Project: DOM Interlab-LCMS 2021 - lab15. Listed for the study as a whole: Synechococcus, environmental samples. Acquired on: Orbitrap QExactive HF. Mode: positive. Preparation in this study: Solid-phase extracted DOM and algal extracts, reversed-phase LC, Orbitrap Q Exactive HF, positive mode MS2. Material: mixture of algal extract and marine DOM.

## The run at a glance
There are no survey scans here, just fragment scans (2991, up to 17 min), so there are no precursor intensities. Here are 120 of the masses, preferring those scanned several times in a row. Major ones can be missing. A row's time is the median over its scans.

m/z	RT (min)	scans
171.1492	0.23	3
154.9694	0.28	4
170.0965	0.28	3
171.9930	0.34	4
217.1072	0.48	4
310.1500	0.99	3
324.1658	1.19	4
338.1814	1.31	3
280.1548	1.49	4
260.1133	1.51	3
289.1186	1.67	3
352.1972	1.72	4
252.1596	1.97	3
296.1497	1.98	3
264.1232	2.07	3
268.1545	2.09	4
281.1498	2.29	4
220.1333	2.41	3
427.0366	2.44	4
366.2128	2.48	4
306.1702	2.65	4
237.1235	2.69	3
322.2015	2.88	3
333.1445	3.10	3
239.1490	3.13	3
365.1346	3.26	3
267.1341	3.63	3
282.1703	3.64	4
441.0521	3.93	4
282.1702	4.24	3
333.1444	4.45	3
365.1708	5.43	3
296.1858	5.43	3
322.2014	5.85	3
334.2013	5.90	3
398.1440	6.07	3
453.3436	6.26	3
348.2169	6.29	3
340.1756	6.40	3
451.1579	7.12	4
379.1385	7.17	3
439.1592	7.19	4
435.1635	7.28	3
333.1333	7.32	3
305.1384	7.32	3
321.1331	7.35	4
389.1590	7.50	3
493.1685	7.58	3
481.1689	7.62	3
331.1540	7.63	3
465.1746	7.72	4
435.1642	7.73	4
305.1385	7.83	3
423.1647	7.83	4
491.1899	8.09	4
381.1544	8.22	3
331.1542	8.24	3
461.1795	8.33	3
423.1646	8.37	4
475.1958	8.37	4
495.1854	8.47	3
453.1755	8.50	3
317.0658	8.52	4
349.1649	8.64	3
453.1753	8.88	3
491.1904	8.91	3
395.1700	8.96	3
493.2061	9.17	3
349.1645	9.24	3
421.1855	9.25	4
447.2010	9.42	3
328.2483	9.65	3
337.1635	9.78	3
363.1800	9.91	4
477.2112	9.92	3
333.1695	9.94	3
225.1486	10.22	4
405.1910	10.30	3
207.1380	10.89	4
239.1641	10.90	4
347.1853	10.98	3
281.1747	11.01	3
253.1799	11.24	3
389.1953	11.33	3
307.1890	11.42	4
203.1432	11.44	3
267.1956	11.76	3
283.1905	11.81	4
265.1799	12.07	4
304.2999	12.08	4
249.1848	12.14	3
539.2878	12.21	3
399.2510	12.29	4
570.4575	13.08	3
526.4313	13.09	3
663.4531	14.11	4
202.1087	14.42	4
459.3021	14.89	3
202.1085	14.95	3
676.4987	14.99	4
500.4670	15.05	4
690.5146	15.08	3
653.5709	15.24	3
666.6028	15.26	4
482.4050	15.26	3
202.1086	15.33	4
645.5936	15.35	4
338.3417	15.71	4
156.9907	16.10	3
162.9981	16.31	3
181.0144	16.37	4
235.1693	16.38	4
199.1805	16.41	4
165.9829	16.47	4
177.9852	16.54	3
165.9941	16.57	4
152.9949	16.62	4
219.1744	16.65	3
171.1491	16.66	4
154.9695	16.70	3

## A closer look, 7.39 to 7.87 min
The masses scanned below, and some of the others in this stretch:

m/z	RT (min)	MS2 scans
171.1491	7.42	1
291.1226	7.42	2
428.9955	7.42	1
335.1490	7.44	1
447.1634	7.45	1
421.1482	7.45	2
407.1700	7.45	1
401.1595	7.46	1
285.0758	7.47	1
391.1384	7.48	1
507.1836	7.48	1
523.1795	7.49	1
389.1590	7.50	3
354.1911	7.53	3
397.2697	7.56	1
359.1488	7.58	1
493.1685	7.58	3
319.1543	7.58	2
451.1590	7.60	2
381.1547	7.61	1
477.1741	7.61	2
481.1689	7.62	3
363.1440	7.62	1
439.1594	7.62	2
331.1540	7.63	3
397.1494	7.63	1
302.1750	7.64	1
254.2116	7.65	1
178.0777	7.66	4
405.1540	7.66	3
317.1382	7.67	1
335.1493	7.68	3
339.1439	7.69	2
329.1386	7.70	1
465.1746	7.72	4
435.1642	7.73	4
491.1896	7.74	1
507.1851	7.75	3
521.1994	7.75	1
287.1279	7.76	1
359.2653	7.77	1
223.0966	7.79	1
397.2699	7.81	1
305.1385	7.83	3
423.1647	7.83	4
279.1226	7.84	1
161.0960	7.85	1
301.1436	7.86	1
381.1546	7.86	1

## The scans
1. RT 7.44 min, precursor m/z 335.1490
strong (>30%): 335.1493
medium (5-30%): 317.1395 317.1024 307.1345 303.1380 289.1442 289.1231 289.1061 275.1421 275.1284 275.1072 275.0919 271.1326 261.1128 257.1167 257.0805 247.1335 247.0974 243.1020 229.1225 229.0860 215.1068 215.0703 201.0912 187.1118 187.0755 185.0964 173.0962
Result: Ion formula C18H23O6+; adduct and structure open.
Peak formulas, by exact mass: m/z 335.1493 C18H23O6+ (precursor); m/z 317.1395 C18H21O5+ (loss of H2O); m/z 289.1442 C17H21O4+ (loss of CH2O2); m/z 275.1284 C16H19O4+ (loss of C2H4O2); m/z 275.0919 C15H15O5+ (loss of C3H8O); m/z 261.1128 C15H17O4+ (loss of C3H6O2); m/z 247.1335 C15H19O3+ (loss of C3H4O3); m/z 247.0974 C14H15O4+ (loss of C4H8O2); m/z 243.1020 C15H15O3+ (loss of C3H8O3); m/z 229.1225 C15H17O2+; m/z 229.0860 C14H13O3+; m/z 215.1068 C14H15O2+; m/z 215.0703 C13H11O3+; m/z 201.0912 C13H13O2+; m/z 187.1118 C13H15O+; m/z 187.0755 C12H11O2+; m/z 185.0964 C13H13O+; m/z 173.0962 C12H13O+

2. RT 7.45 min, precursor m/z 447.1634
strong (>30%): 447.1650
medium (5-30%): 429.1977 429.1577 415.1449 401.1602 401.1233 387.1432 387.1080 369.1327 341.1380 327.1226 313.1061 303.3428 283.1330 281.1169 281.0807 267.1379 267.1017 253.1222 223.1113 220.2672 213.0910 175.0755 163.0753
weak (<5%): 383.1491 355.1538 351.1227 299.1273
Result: Tentative composition C23H27O9+. A better scan would help confirm this.
Peak formulas, by exact mass: m/z 447.1650 C23H27O9+ (precursor); m/z 401.1602 C22H25O7+ (loss of CH2O2); m/z 401.1233 C21H21O8+ (loss of C2H6O); m/z 387.1080 C20H19O8+ (loss of C3H8O); m/z 383.1491 C22H23O6+ (loss of CH2O2 + H2O); m/z 355.1538 C21H23O5+ (loss of C2H4O4); m/z 351.1227 C21H19O5+; m/z 327.1226 C19H19O5+; m/z 283.1330 C18H19O3+; m/z 281.0807 C17H13O4+; m/z 267.1379 C18H19O2+; m/z 267.1017 C17H15O3+; m/z 253.1222 C17H17O2+; m/z 213.0910 C14H13O2+; m/z 175.0755 C11H11O2+; m/z 163.0753 C10H11O2+

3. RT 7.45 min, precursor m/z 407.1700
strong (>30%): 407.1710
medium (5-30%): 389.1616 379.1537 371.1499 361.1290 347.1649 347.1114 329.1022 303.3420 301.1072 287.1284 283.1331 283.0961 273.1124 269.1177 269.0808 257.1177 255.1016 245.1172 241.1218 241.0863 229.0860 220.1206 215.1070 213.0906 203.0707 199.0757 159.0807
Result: Ion formula C21H27O8+; adduct and structure open.
Peak formulas, by exact mass: m/z 407.1710 C21H27O8+ (precursor); m/z 389.1616 C21H25O7+ (loss of H2O); m/z 371.1499 C21H23O6+ (loss of 2 H2O); m/z 361.1290 C19H21O7+ (loss of C2H6O); m/z 329.1022 C18H17O6+; m/z 301.1072 C17H17O5+; m/z 287.1284 C17H19O4+; m/z 283.1331 C18H19O3+; m/z 273.1124 C16H17O4+; m/z 269.1177 C17H17O3+; m/z 257.1177 C16H17O3+; m/z 255.1016 C16H15O3+; m/z 245.1172 C15H17O3+; m/z 241.0863 C15H13O3+; m/z 229.0860 C14H13O3+; m/z 215.1070 C14H15O2+; m/z 203.0707 C12H11O3+; m/z 199.0757 C13H11O2+; m/z 159.0807 C11H11O+

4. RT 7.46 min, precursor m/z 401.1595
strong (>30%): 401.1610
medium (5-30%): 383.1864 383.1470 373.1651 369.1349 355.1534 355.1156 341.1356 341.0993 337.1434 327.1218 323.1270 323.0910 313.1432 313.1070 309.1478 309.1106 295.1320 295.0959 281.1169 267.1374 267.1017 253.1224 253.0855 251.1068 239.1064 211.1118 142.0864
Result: Ion formula C22H25O7+; adduct and structure open.

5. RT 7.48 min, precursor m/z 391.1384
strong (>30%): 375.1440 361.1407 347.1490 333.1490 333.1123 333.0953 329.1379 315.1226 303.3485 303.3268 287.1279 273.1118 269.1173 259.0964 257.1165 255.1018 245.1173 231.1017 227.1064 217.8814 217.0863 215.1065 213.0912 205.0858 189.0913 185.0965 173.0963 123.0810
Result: Tentative composition C20H23O8+.

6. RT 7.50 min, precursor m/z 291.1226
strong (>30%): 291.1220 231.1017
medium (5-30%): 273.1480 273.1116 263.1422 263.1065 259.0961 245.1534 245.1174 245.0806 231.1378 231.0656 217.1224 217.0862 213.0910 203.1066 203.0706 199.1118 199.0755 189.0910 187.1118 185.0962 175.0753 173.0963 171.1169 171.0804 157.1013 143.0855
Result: Ion formula C16H19O5+; adduct and structure open.
Peak formulas, by exact mass: m/z 291.1220 C16H19O5+ (precursor); m/z 245.1174 C15H17O3+ (loss of CH2O2); m/z 231.1017 C14H15O3+ (loss of C2H4O2); m/z 231.0656 C13H11O4+ (loss of C3H8O); m/z 217.1224 C14H17O2+ (loss of C2H2O3); m/z 217.0862 C13H13O3+ (loss of C3H6O2); m/z 213.0910 C14H13O2+ (loss of C2H6O3); m/z 203.1066 C13H15O2+ (loss of C3H4O3); m/z 203.0706 C12H11O3+ (loss of C4H8O2); m/z 199.1118 C14H15O+ (loss of C2H4O4); m/z 199.0755 C13H11O2+ (loss of C3H8O3); m/z 189.0910 C12H13O2+; m/z 187.1118 C13H15O+; m/z 185.0962 C13H13O+; m/z 175.0753 C11H11O2+; m/z 173.0963 C12H13O+; m/z 171.1169 C13H15+; m/z 171.0804 C12H11O+; m/z 157.1013 C12H13+; m/z 143.0855 C11H11+

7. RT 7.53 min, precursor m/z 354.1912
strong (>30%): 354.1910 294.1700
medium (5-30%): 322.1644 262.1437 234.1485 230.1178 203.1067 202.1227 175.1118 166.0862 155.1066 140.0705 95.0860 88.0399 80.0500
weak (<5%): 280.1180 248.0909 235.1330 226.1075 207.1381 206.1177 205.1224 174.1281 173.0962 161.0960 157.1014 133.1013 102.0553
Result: Likely formula C18H27NO6 ([M+H]+, ion C18H28NO6+).
Peak formulas, by exact mass: m/z 354.1910 C18H28NO6+ (precursor); m/z 294.1700 C16H24NO4+ (loss of C2H4O2); m/z 280.1180 C14H18NO5+ (loss of C4H10O); m/z 262.1437 C15H20NO3+ (loss of C3H8O3); m/z 235.1330 C14H19O3+; m/z 226.1075 C11H16NO4+; m/z 207.1381 C13H19O2+; m/z 206.1177 C12H16NO2+; m/z 205.1224 C13H17O2+; m/z 203.1067 C13H15O2+; m/z 202.1227 C13H16NO+; m/z 175.1118 C12H15O+; m/z 174.1281 C12H16N+; m/z 173.0962 C12H13O+; m/z 166.0862 C9H12NO2+; m/z 161.0960 C11H13O+; m/z 157.1014 C12H13+; m/z 155.1066 C9H15O2+; m/z 140.0705 C7H10NO2+; m/z 133.1013 C10H13+; m/z 102.0553 C4H8NO2+; m/z 95.0860 C7H11+; m/z 88.0399 C3H6NO2+; m/z 80.0500 C5H6N+
Possible structures for C18H27NO6 [M+H]+ (probability): 0.14 COC(=O)CC1C(C(C)=CC=CC(C)C(=O)OC)CNC1C(=O)OC (in silico); 0.86 not listed

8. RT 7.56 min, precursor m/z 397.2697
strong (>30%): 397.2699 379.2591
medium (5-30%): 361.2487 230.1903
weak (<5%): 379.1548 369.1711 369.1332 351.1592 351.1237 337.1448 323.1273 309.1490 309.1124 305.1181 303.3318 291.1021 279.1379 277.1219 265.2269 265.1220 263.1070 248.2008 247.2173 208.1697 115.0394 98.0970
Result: Candidate ion formulas, none certain: C21H37N2O5+ 0.91. If right, neutral C21H36N2O5, [M+H]+. Assuming C21H37N2O5+: assigned product ions: 379.2591 C21H35N2O4+, 361.2487 C21H33N2O3+, 248.2008 C16H26NO+, 230.1903 C16H24N+, 208.1697 C13H22NO+, 115.0394 C5H7O3+, 98.0970 C6H12N+.

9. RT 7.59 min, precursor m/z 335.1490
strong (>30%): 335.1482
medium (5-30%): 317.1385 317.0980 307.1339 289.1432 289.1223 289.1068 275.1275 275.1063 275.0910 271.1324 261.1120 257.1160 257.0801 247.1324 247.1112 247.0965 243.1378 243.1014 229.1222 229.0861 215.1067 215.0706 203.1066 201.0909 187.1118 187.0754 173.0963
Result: Ion formula C18H23O6+; adduct and structure open.
Peak formulas, by exact mass: m/z 335.1482 C18H23O6+ (precursor); m/z 317.1385 C18H21O5+ (loss of H2O); m/z 289.1432 C17H21O4+ (loss of CH2O2); m/z 261.1120 C15H17O4+ (loss of C3H6O2); m/z 247.0965 C14H15O4+ (loss of C4H8O2); m/z 243.1378 C16H19O2+ (loss of C2H4O4); m/z 243.1014 C15H15O3+ (loss of C3H8O3); m/z 229.1222 C15H17O2+; m/z 229.0861 C14H13O3+; m/z 215.1067 C14H15O2+; m/z 215.0706 C13H11O3+; m/z 203.1066 C13H15O2+; m/z 201.0909 C13H13O2+; m/z 187.1118 C13H15O+; m/z 187.0754 C12H11O2+; m/z 173.0963 C12H13O+

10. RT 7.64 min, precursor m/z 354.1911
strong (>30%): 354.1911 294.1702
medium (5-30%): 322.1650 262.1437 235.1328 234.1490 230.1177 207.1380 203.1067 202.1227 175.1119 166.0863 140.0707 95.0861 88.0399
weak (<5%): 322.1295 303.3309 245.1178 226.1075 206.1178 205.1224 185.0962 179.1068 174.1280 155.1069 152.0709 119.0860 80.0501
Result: Likely formula C18H27NO6 ([M+H]+, ion C18H28NO6+).
Peak formulas, by exact mass: m/z 354.1911 C18H28NO6+ (precursor); m/z 322.1650 C17H24NO5+ (loss of CH4O); m/z 294.1702 C16H24NO4+ (loss of C2H4O2); m/z 262.1437 C15H20NO3+ (loss of C3H8O3); m/z 245.1178 C15H17O3+; m/z 235.1328 C14H19O3+; m/z 234.1490 C14H20NO2+; m/z 226.1075 C11H16NO4+; m/z 207.1380 C13H19O2+; m/z 206.1178 C12H16NO2+; m/z 205.1224 C13H17O2+; m/z 203.1067 C13H15O2+; m/z 202.1227 C13H16NO+; m/z 185.0962 C13H13O+; m/z 179.1068 C11H15O2+; m/z 175.1119 C12H15O+; m/z 174.1280 C12H16N+; m/z 166.0863 C9H12NO2+; m/z 155.1069 C9H15O2+; m/z 152.0709 C8H10NO2+; m/z 140.0707 C7H10NO2+; m/z 119.0860 C9H11+; m/z 95.0861 C7H11+; m/z 88.0399 C3H6NO2+; m/z 80.0501 C5H6N+
Possible structures for C18H27NO6 [M+H]+ (probability): 0.14 COC(=O)CC1C(C(C)=CC=CC(C)C(=O)OC)CNC1C(=O)OC (in silico); 0.86 not listed

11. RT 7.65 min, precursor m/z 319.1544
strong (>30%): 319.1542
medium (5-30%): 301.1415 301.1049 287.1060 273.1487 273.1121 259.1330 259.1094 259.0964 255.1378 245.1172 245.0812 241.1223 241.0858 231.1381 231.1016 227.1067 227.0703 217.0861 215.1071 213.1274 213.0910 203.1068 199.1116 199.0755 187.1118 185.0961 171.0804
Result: Ion formula C18H23O5+; adduct and structure open.
Peak formulas, by exact mass: m/z 319.1542 C18H23O5+ (precursor); m/z 273.1487 C17H21O3+ (loss of CH2O2); m/z 273.1121 C16H17O4+ (loss of C2H6O); m/z 259.1330 C16H19O3+ (loss of C2H4O2); m/z 259.0964 C15H15O4+ (loss of C3H8O); m/z 255.1378 C17H19O2+ (loss of CH2O2 + H2O); m/z 245.1172 C15H17O3+ (loss of C3H6O2); m/z 245.0812 C14H13O4+ (loss of C4H10O); m/z 241.1223 C16H17O2+ (loss of C2H6O3); m/z 241.0858 C15H13O3+; m/z 231.1381 C15H19O2+ (loss of C3H4O3); m/z 231.1016 C14H15O3+ (loss of C4H8O2); m/z 227.1067 C15H15O2+ (loss of C3H8O3); m/z 217.0861 C13H13O3+; m/z 215.1071 C14H15O2+; m/z 213.1274 C15H17O+; m/z 213.0910 C14H13O2+; m/z 203.1068 C13H15O2+; m/z 199.1116 C14H15O+; m/z 199.0755 C13H11O2+; m/z 187.1118 C13H15O+; m/z 185.0961 C13H13O+; m/z 171.0804 C12H11O+

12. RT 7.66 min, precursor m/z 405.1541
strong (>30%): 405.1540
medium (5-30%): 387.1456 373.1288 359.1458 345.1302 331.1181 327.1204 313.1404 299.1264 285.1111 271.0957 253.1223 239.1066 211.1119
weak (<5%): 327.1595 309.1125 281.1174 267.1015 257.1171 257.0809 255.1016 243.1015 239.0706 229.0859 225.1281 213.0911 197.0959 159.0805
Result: Likely formula C21H24O8 ([M+H]+, ion C21H25O8+).
Peak formulas, by exact mass: m/z 405.1540 C21H25O8+ (precursor); m/z 387.1456 C21H23O7+ (loss of H2O); m/z 373.1288 C20H21O7+ (loss of CH4O); m/z 331.1181 C18H19O6+ (loss of C3H6O2); m/z 327.1595 C20H23O4+ (loss of CH2O4); m/z 309.1125 C19H17O4+; m/z 281.1174 C18H17O3+; m/z 267.1015 C17H15O3+; m/z 257.1171 C16H17O3+; m/z 257.0809 C15H13O4+; m/z 255.1016 C16H15O3+; m/z 253.1223 C17H17O2+; m/z 243.1015 C15H15O3+; m/z 239.1066 C16H15O2+; m/z 239.0706 C15H11O3+; m/z 229.0859 C14H13O3+; m/z 225.1281 C16H17O+; m/z 213.0911 C14H13O2+; m/z 211.1119 C15H15O+; m/z 197.0959 C14H13O+; m/z 159.0805 C11H11O+

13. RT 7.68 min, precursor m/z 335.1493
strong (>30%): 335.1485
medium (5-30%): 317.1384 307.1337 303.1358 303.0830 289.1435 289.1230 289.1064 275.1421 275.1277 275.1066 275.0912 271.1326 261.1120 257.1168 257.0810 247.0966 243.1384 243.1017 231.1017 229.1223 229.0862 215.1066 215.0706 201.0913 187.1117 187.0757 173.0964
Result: Ion formula C18H23O6+; adduct and structure open.
Peak formulas, by exact mass: m/z 335.1485 C18H23O6+ (precursor); m/z 317.1384 C18H21O5+ (loss of H2O); m/z 289.1435 C17H21O4+ (loss of CH2O2); m/z 275.1277 C16H19O4+ (loss of C2H4O2); m/z 261.1120 C15H17O4+ (loss of C3H6O2); m/z 257.0810 C15H13O4+; m/z 247.0966 C14H15O4+ (loss of C4H8O2); m/z 243.1384 C16H19O2+ (loss of C2H4O4); m/z 243.1017 C15H15O3+ (loss of C3H8O3); m/z 231.1017 C14H15O3+; m/z 229.1223 C15H17O2+; m/z 229.0862 C14H13O3+; m/z 215.1066 C14H15O2+; m/z 215.0706 C13H11O3+; m/z 201.0913 C13H13O2+; m/z 187.1117 C13H15O+; m/z 187.0757 C12H11O2+; m/z 173.0964 C12H13O+

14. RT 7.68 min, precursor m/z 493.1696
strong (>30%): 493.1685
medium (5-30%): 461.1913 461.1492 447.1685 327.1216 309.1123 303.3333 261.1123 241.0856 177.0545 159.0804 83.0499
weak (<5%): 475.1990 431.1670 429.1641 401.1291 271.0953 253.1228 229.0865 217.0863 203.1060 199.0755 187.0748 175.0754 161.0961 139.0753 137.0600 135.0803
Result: Fragments with one fitting formula: 83.0499 C5H7O+.

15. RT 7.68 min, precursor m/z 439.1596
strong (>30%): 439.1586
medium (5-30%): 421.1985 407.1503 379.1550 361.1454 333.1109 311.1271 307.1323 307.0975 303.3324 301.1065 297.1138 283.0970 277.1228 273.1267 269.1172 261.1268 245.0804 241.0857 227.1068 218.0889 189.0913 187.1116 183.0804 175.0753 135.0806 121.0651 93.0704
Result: Fragments with one fitting formula: 135.0806 C9H11O+, 121.0651 C8H9O+, 93.0704 C7H9+.

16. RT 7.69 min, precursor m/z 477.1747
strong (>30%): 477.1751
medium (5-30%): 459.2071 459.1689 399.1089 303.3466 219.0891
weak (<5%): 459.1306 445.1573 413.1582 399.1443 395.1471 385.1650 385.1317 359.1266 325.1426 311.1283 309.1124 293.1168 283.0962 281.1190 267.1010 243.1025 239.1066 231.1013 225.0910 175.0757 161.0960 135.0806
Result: Tentative composition C24H29O10+.

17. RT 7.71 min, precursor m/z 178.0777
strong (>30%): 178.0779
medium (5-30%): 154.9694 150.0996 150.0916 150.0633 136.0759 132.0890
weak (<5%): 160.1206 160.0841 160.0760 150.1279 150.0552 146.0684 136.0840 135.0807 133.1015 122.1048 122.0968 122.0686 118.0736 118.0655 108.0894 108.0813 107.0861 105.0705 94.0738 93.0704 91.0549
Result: Unassigned.

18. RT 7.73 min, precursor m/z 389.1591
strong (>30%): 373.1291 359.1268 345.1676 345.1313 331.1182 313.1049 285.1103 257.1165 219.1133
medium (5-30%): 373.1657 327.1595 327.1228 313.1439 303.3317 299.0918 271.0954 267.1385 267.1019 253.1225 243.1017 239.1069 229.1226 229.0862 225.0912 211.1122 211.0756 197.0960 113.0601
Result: Reads as metal adduct ion.

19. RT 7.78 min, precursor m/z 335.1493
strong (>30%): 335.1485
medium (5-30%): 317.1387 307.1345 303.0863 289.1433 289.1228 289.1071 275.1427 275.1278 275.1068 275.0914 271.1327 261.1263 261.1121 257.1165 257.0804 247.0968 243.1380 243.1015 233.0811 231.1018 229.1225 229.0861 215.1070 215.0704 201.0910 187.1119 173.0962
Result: Ion formula C18H23O6+; adduct and structure open.
Peak formulas, by exact mass: m/z 335.1485 C18H23O6+ (precursor); m/z 317.1387 C18H21O5+ (loss of H2O); m/z 289.1433 C17H21O4+ (loss of CH2O2); m/z 289.1071 C16H17O5+ (loss of C2H6O); m/z 275.1278 C16H19O4+ (loss of C2H4O2); m/z 275.0914 C15H15O5+ (loss of C3H8O); m/z 271.1327 C17H19O3+ (loss of CH2O2 + H2O); m/z 261.1121 C15H17O4+ (loss of C3H6O2); m/z 247.0968 C14H15O4+ (loss of C4H8O2); m/z 243.1380 C16H19O2+ (loss of C2H4O4); m/z 243.1015 C15H15O3+ (loss of C3H8O3); m/z 233.0811 C13H13O4+; m/z 231.1018 C14H15O3+; m/z 229.1225 C15H17O2+; m/z 229.0861 C14H13O3+; m/z 215.1070 C14H15O2+; m/z 215.0704 C13H11O3+; m/z 201.0910 C13H13O2+; m/z 187.1119 C13H15O+; m/z 173.0962 C12H13O+

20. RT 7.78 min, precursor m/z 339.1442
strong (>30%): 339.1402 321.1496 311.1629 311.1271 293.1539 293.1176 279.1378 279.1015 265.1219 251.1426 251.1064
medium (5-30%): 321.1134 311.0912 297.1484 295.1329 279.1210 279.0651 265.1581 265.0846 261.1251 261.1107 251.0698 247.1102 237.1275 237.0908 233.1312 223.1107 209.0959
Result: Ion formula C17H23O7+; adduct and structure open. This ion alone may not settle the call.

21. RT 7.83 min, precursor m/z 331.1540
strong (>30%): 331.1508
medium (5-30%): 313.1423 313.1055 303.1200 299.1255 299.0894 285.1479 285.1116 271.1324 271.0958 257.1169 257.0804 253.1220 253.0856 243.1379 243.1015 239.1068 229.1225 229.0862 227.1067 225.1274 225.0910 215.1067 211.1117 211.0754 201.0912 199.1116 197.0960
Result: Neutral losses: C5H8O4 to 199.1116.

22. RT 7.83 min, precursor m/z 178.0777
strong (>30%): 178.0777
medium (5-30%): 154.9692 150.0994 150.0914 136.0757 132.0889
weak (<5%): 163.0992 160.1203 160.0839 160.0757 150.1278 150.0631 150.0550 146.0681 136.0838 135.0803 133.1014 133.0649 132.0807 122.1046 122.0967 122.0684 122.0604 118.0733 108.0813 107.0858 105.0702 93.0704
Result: Not annotated.

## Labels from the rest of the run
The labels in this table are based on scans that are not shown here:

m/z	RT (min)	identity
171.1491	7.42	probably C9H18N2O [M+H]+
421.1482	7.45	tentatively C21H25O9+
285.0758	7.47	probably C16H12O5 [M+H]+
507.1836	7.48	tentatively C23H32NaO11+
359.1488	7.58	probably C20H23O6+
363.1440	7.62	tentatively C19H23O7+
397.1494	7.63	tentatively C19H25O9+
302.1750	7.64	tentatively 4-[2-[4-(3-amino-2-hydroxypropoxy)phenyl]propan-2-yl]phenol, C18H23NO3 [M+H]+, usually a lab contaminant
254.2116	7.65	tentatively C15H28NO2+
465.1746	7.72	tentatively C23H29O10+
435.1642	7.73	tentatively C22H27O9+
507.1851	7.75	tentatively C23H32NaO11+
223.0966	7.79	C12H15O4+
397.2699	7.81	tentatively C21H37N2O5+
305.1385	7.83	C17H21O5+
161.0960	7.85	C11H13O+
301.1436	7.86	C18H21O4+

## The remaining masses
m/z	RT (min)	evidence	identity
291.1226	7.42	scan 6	C16H19O5+
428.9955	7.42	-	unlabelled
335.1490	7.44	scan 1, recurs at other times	C18H23O6+ (perhaps background, or a peak's tail)
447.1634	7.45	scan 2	tentatively C23H27O9+
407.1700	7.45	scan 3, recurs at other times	C21H27O8+ (perhaps background, or a peak's tail)
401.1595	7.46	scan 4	probably C22H25O7+
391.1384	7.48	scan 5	tentatively C20H23O8+
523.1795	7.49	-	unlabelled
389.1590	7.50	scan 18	probably a metal adduct ion
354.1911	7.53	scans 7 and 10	probably C18H27NO6 [M+H]+
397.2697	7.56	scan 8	unlabelled
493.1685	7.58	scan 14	unlabelled
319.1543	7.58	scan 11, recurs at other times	C18H23O5+ (perhaps background, or a peak's tail)
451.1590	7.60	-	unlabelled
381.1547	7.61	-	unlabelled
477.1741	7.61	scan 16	tentatively C24H29O10+
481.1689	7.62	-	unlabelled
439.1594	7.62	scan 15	unlabelled
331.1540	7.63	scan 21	unlabelled
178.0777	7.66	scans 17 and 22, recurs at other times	unlabelled (perhaps background, or a peak's tail)
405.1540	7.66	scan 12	probably C21H24O8 [M+H]+
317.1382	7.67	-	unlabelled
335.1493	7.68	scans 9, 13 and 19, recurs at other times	C18H23O6+ (perhaps background, or a peak's tail)
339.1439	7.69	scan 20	probably C17H23O7+
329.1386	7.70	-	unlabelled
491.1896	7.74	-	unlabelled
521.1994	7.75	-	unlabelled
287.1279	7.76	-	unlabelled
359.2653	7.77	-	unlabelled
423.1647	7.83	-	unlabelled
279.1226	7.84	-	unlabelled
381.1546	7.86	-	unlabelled